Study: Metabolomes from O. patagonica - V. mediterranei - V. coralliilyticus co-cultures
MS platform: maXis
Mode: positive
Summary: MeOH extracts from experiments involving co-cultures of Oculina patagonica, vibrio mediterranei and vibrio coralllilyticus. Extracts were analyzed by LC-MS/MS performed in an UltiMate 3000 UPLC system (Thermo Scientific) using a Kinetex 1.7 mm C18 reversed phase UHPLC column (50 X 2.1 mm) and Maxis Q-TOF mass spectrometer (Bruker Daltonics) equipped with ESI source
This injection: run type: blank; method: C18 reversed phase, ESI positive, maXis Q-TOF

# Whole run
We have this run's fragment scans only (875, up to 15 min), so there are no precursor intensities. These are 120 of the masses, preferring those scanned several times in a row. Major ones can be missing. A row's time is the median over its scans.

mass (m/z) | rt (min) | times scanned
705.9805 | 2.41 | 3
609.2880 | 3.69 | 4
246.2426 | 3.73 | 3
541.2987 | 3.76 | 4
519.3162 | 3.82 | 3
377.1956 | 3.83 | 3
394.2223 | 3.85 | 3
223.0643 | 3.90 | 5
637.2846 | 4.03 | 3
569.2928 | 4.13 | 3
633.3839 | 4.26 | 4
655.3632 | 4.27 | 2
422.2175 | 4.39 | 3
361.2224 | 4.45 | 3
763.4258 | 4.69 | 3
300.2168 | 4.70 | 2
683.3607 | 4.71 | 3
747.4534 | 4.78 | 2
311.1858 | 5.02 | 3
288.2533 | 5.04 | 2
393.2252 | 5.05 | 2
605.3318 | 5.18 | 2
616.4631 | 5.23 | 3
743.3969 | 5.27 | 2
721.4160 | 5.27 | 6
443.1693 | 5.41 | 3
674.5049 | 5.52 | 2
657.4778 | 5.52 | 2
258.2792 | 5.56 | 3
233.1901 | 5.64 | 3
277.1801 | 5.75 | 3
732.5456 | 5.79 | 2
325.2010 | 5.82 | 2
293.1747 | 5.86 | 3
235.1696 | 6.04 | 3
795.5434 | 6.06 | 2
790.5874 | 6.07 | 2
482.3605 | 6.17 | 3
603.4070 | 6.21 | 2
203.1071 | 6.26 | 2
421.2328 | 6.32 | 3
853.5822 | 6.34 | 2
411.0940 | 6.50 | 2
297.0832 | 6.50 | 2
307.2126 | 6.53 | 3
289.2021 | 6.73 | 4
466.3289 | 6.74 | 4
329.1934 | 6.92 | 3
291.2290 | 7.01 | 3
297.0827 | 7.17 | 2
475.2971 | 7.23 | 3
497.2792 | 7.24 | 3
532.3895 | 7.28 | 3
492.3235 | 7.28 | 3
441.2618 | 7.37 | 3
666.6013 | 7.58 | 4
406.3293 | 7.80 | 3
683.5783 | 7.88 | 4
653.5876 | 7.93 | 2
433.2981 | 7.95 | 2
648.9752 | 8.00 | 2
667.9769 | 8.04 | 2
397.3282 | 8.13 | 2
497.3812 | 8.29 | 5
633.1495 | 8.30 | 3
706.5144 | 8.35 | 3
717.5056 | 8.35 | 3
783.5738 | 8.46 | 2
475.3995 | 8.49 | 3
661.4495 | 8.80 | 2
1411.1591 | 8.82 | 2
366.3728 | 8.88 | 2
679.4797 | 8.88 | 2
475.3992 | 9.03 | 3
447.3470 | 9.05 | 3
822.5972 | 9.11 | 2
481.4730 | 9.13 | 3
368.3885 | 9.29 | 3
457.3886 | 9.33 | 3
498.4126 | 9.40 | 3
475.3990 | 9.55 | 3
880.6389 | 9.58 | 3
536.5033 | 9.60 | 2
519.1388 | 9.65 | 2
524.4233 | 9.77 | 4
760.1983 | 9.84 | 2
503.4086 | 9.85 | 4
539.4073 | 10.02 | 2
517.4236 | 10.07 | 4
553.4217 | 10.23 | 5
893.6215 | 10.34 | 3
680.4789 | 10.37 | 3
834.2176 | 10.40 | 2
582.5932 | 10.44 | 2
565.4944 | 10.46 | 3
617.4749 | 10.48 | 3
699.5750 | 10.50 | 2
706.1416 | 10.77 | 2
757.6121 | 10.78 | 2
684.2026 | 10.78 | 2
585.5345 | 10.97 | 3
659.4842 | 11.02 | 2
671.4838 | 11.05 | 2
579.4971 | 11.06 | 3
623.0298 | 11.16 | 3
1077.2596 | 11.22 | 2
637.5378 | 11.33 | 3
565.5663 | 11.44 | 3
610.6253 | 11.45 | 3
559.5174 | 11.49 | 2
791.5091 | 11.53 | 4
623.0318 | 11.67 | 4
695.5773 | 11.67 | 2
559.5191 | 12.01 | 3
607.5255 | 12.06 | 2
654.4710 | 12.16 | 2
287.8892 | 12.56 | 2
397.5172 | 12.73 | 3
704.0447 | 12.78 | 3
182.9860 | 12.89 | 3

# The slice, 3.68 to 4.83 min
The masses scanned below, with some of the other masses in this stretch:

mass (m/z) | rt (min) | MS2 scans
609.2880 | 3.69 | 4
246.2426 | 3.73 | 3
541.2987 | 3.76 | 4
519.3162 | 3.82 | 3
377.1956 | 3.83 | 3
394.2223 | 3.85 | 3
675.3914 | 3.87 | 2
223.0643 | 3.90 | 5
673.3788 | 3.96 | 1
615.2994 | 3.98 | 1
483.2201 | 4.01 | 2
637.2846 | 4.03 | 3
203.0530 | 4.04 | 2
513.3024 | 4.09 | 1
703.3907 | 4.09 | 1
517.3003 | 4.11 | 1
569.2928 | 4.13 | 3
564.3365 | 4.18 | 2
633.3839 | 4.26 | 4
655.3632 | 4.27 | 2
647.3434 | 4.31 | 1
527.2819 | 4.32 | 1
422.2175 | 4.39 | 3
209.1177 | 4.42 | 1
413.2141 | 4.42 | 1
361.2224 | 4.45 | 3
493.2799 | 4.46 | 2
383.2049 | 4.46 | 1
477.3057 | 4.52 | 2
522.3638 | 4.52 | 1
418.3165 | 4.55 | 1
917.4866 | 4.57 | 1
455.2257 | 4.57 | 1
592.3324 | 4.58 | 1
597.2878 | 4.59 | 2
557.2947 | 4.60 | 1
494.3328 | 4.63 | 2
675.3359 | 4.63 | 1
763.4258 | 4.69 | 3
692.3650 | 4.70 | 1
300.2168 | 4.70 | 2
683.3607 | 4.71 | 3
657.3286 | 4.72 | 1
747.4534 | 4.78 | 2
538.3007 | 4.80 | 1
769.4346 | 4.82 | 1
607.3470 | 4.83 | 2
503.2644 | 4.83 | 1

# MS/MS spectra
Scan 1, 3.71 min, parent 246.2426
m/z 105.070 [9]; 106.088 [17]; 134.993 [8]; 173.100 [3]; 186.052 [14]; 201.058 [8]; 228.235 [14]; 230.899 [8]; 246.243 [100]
Composition C14H32NO2+; not identified further.

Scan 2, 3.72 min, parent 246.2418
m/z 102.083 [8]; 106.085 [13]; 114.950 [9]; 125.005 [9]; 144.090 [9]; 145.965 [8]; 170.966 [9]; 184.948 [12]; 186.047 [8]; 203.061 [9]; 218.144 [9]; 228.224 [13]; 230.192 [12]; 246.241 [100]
Composition C14H32NO2+; not identified further. A better scan would help confirm this.

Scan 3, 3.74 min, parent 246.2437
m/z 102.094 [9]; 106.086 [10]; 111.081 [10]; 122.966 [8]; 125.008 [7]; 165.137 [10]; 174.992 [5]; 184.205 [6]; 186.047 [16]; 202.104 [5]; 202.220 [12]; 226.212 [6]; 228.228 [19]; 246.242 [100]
Composition C14H32NO2+; not identified further. A better scan would help confirm this.

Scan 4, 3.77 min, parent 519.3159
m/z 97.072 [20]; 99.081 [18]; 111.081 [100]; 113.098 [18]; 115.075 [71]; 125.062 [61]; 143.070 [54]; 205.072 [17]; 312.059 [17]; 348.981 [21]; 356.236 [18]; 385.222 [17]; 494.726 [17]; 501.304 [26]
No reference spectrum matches. No confident formula. Losses from the precursor: H2O to 501.304. Fragments with one fitting formula: 99.081 C6H11O+.

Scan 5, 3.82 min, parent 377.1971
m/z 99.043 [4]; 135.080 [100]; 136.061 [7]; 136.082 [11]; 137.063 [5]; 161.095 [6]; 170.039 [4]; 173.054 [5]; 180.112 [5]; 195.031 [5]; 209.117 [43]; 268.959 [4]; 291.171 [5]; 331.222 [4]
Best ion formula, uncertain: C21H29O6+. A better scan would help confirm this.
Chance of each structure for C21H28O6 [M+H]+: Bisphenol A bis(2,3-dihydroxypropyl) ether, CC(C)(c1ccc(OCC(O)CO)cc1)c1ccc(OCC(O)CO)cc1 0.45; other 0.55

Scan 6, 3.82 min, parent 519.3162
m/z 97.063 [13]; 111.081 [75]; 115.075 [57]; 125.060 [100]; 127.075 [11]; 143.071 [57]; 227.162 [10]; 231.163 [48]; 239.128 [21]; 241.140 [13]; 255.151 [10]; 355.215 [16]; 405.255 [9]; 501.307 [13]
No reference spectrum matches. Tentative formulas, best first: C27H43N4O6+, score 0.19. Losses from the precursor: H2O to 501.307.

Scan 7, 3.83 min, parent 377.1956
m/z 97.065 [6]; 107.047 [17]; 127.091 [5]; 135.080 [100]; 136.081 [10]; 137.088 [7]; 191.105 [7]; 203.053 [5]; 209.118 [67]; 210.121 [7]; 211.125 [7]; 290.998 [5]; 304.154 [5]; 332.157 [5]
[M+H]+ of C21H28O6, probably Bisphenol A bis(2,3-dihydroxypropyl) ether, CC(C)(c1ccc(OCC(O)CO)cc1)c1ccc(OCC(O)CO)cc1. Likely class: Benzene and substituted derivatives.
Chance of each structure for C21H28O6 [M+H]+: Bisphenol A bis(2,3-dihydroxypropyl) ether, CC(C)(c1ccc(OCC(O)CO)cc1)c1ccc(OCC(O)CO)cc1 0.82; other 0.18

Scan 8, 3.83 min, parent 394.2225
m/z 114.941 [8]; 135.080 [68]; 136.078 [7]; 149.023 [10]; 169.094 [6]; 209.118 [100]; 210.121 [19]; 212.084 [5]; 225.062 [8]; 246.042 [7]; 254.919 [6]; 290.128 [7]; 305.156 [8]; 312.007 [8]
Comes out with scan 7, and the two masses fit one molecule, C21H28O6, as [M+H]+ there and [M+NH4]+ here. [M+NH4]+ of C21H28O6, probably Bisphenol A bis(2,3-dihydroxypropyl) ether, CC(C)(c1ccc(OCC(O)CO)cc1)c1ccc(OCC(O)CO)cc1. Likely class: Benzene and substituted derivatives.
Chance of each structure for C21H28O6 [M+NH4]+: Bisphenol A bis(2,3-dihydroxypropyl) ether, CC(C)(c1ccc(OCC(O)CO)cc1)c1ccc(OCC(O)CO)cc1 0.85; other 0.15

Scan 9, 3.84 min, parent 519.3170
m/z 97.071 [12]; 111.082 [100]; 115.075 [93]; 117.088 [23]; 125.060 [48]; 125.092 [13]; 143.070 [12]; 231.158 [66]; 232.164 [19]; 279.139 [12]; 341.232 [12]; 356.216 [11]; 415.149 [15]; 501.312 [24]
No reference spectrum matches. No confident formula.

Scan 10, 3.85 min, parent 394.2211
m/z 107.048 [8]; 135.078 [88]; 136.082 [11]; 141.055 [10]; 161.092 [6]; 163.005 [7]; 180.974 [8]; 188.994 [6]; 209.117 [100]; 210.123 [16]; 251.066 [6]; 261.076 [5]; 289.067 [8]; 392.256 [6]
Appears at about the same time as scan 7, and together they fit one molecule, C21H28O6, as [M+H]+ there and [M+NH4]+ here. That would make the ion C21H32NO6+.

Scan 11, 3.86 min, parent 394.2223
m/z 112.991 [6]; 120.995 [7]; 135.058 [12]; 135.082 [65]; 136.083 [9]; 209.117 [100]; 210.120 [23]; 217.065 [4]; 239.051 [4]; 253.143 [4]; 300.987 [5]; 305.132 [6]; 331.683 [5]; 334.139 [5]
Comes out with scan 7, and the two masses fit one molecule, C21H28O6, as [M+H]+ there and [M+NH4]+ here. Going by this scan only: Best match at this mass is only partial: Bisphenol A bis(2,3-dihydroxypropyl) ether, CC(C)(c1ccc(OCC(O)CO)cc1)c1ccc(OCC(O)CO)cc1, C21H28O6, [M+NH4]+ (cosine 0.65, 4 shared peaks). No confident formula.

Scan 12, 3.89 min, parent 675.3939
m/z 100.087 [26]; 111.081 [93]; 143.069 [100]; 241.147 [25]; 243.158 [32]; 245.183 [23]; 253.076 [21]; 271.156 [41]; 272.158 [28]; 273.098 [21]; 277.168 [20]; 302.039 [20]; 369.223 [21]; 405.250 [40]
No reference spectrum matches. No confident formula. Fragments with one fitting formula: 111.081 C7H11O+.

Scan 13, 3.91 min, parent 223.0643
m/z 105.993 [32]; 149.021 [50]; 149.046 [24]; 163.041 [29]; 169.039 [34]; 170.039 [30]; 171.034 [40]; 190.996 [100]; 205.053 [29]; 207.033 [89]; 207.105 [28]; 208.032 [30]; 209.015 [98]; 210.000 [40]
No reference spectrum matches. No confident formula. Losses from the precursor: H2O to 205.053.

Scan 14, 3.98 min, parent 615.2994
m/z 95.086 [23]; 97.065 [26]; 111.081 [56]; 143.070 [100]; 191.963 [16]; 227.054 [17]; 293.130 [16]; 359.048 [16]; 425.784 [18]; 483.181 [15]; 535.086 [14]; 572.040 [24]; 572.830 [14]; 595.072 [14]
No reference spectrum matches. No confident formula. Fragments with one fitting formula: 95.086 C7H11+.

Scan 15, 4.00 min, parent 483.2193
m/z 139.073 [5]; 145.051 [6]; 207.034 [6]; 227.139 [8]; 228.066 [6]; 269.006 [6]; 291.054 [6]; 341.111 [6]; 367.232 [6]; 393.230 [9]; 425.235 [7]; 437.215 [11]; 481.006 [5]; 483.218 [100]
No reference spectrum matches. No confident formula. Losses from the precursor: CH2O2 to 437.215.

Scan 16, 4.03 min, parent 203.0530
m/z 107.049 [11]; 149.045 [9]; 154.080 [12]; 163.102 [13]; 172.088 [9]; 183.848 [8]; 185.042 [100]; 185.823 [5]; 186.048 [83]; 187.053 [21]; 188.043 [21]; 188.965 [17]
Composition C12H11OS+; not identified further. A better scan would help confirm this.

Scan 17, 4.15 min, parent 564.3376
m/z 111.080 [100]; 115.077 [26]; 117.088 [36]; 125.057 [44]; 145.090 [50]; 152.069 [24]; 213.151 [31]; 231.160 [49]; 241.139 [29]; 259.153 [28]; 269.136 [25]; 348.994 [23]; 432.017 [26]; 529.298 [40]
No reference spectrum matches. No confident formula. Fragments with one fitting formula: 115.077 C6H11O2+.

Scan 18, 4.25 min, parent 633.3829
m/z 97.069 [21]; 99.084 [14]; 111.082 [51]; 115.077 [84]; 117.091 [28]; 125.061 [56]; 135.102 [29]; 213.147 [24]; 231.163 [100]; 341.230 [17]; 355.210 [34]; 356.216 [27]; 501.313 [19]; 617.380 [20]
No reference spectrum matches. No confident formula. Fragments with one fitting formula: 135.102 C6H15O3+, 125.061 C7H9O2+, 111.082 C7H11O+.

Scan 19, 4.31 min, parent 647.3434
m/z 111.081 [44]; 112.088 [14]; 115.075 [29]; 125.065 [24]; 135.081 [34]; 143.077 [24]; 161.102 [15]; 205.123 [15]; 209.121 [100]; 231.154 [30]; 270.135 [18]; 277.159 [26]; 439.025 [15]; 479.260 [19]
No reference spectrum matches. No confident formula. Fragments with one fitting formula: 111.081 C7H11O+.

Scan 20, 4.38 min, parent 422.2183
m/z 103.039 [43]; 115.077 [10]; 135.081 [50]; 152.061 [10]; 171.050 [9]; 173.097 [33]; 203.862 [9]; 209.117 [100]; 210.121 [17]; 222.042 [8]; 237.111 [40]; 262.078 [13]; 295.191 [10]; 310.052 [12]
Best ion formula, uncertain: C22H32NO7+.

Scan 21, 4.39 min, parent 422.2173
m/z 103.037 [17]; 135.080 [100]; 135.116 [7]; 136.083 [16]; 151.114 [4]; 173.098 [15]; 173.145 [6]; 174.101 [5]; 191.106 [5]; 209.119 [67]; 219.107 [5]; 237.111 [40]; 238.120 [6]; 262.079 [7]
Likely formula C22H28O7 ([M+NH4]+, ion C22H32NO7+). Likely class: Benzene and substituted derivatives.
Chance of each structure for C22H28O7 [M+NH4]+: CC(C)(c1ccc(OCC(O)CO)cc1)c1ccc(OCC(O)COC=O)cc1 (in silico) 0.19; CC(C)(c1ccc(OCC(O)CO)cc1)c1ccc(OCC(CO)OC=O)cc1 (in silico) 0.03; other 0.78

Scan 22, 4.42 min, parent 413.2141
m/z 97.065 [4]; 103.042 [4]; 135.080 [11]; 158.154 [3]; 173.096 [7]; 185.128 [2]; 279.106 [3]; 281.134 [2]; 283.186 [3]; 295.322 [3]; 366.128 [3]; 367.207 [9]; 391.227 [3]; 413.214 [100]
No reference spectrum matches. Tentative formulas, best first: C16H33N2O10+, score 0.10. Losses from the precursor: CH2O2 to 367.207.

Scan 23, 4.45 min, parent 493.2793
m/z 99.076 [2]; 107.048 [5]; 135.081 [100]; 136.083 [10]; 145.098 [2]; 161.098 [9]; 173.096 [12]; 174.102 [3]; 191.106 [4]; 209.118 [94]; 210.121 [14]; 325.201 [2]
Composition C27H41O8+; not identified further. Likely class: Benzene and substituted derivatives.

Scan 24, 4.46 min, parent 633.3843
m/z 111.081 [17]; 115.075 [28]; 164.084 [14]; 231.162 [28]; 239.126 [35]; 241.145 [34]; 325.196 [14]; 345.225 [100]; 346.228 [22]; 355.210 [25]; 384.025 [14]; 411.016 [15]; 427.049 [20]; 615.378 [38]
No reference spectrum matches. Tentative formulas, best first: C33H53N4O8+, score 0.22. Losses from the precursor: H2O to 615.378.

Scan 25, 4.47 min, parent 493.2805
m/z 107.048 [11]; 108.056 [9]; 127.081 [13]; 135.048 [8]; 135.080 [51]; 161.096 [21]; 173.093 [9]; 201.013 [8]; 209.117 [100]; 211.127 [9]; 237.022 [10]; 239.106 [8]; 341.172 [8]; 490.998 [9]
Likely formula C27H40O8 ([M+H]+, ion C27H41O8+). Likely class: Benzene and substituted derivatives. A better scan would help confirm this.

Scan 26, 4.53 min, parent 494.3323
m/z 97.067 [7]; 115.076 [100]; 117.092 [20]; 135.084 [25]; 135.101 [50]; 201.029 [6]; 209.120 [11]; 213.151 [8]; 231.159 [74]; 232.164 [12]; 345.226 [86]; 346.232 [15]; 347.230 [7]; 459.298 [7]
Tentatively 2,2-bis(6-hydroxyhexanoyloxymethyl)butyl 6-hydroxyhexanoate, CCC(COC(=O)CCCCCO)(COC(=O)CCCCCO)COC(=O)CCCCCO or a related isomer (C24H44O9, [M+NH4]+). Likely class: Fatty Acyls.
Chance of each structure for C24H44O9 [M+NH4]+: 2,2-bis(6-hydroxyhexanoyloxymethyl)butyl 6-hydroxyhexanoate, CCC(COC(=O)CCCCCO)(COC(=O)CCCCCO)COC(=O)CCCCCO 0.41; other 0.59

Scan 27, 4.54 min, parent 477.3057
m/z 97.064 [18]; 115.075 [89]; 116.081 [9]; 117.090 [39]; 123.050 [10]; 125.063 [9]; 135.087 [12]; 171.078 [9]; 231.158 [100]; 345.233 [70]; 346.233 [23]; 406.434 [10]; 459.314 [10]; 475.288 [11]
[M+H]+ of C24H44O9, probably 2,2-bis(6-hydroxyhexanoyloxymethyl)butyl 6-hydroxyhexanoate, CCC(COC(=O)CCCCCO)(COC(=O)CCCCCO)COC(=O)CCCCCO.
Chance of each structure for C24H44O9 [M+H]+: 2,2-bis(6-hydroxyhexanoyloxymethyl)butyl 6-hydroxyhexanoate, CCC(COC(=O)CCCCCO)(COC(=O)CCCCCO)COC(=O)CCCCCO 0.71; other 0.29

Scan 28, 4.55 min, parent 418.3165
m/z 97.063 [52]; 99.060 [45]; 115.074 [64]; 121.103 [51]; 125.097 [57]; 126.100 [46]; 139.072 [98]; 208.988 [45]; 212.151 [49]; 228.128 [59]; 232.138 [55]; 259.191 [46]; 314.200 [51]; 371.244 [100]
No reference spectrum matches. No confident formula. Fragments with one fitting formula: 125.097 C8H13O+.

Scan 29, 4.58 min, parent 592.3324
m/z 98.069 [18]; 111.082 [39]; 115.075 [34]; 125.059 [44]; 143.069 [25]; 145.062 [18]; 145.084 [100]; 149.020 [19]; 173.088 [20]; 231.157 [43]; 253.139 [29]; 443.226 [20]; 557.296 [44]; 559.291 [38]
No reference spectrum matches. No confident formula. Losses from the precursor: H2O + NH3 to 557.296.

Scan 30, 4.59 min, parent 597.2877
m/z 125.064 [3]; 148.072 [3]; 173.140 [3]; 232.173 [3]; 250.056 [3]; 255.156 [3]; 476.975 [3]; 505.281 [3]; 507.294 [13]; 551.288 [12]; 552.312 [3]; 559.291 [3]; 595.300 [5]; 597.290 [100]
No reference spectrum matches. No confident formula.

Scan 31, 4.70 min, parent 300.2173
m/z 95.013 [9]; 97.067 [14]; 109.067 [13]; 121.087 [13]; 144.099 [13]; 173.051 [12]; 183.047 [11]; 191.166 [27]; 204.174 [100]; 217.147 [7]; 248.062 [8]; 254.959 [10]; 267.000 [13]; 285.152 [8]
Best ion formula, uncertain: C16H30NO4+.

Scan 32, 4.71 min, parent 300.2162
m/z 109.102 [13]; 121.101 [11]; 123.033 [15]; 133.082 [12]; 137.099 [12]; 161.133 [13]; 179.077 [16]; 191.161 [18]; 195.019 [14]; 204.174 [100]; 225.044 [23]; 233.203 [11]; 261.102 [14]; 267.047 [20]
Best ion formula, uncertain: C16H30NO4+. Some main peaks are unassigned, so the spectrum may be mixed.

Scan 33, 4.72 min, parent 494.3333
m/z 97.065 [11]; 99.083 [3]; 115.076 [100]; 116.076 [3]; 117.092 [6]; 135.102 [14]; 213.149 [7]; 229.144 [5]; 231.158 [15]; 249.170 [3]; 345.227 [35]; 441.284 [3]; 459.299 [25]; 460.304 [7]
Tentatively 2,2-bis(6-hydroxyhexanoyloxymethyl)butyl 6-hydroxyhexanoate, CCC(COC(=O)CCCCCO)(COC(=O)CCCCCO)COC(=O)CCCCCO or a related isomer (C24H44O9, [M+NH4]+). Likely class: Fatty Acyls.
Chance of each structure for C24H44O9 [M+NH4]+: 2,2-bis(6-hydroxyhexanoyloxymethyl)butyl 6-hydroxyhexanoate, CCC(COC(=O)CCCCCO)(COC(=O)CCCCCO)COC(=O)CCCCCO 0.41; other 0.59

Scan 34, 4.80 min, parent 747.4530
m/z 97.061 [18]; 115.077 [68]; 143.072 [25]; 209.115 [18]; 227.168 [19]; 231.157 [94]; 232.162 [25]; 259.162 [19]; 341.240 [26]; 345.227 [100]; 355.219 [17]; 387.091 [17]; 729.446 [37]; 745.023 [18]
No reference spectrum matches. No confident formula. Losses from the precursor: H2O to 729.446.

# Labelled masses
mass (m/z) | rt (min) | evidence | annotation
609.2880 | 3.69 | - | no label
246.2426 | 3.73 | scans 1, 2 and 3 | probably C14H32NO2+
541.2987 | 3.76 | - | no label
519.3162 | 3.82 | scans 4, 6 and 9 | no label
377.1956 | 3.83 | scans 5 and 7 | likely Bisphenol A bis(2,3-dihydroxypropyl) ether, C21H28O6 [M+H]+, usually a lab contaminant
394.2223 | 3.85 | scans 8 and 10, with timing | probably [M+NH4]+ of the molecule that gives 377.1956 (likely Bisphenol A bis(2,3-dihydroxypropyl) ether), usually a lab contaminant
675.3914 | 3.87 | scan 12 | no label
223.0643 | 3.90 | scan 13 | no label
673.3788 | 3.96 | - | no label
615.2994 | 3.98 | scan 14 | no label
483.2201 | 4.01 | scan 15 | no label
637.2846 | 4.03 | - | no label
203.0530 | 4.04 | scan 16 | probably C12H11OS+
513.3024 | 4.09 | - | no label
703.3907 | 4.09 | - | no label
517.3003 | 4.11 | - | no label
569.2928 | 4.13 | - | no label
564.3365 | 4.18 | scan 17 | no label
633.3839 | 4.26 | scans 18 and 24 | no label
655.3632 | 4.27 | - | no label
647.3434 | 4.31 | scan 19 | no label
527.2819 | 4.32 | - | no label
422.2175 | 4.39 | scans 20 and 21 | probably C22H28O7 [M+NH4]+
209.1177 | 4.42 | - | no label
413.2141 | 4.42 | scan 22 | no label
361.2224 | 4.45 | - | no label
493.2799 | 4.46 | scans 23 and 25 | probably C27H40O8 [M+H]+
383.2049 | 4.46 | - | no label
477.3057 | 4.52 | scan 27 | likely 2,2-bis(6-hydroxyhexanoyloxymethyl)butyl 6-hydroxyhexanoate, C24H44O9 [M+H]+, usually a lab contaminant
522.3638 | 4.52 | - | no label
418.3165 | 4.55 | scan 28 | no label
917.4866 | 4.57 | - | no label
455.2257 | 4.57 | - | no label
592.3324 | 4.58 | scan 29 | no label
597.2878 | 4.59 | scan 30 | no label
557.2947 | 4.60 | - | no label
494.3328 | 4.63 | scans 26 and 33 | tentatively 2,2-bis(6-hydroxyhexanoyloxymethyl)butyl 6-hydroxyhexanoate or an isomer, C24H44O9 [M+NH4]+, usually a lab contaminant
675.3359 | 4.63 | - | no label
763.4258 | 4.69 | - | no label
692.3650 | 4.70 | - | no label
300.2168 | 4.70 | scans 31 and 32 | tentatively C16H30NO4+
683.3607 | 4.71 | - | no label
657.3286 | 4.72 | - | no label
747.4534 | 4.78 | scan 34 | no label
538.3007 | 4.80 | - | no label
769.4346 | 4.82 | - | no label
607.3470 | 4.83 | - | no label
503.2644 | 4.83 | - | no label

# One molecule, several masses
- At 3.83 min, 2 masses probably come from one molecule, likely Bisphenol A bis(2,3-dihydroxypropyl) ether (C21H28O6), usually a lab contaminant: 377.1956 [M+H]+ and 394.2223 [M+NH4]+.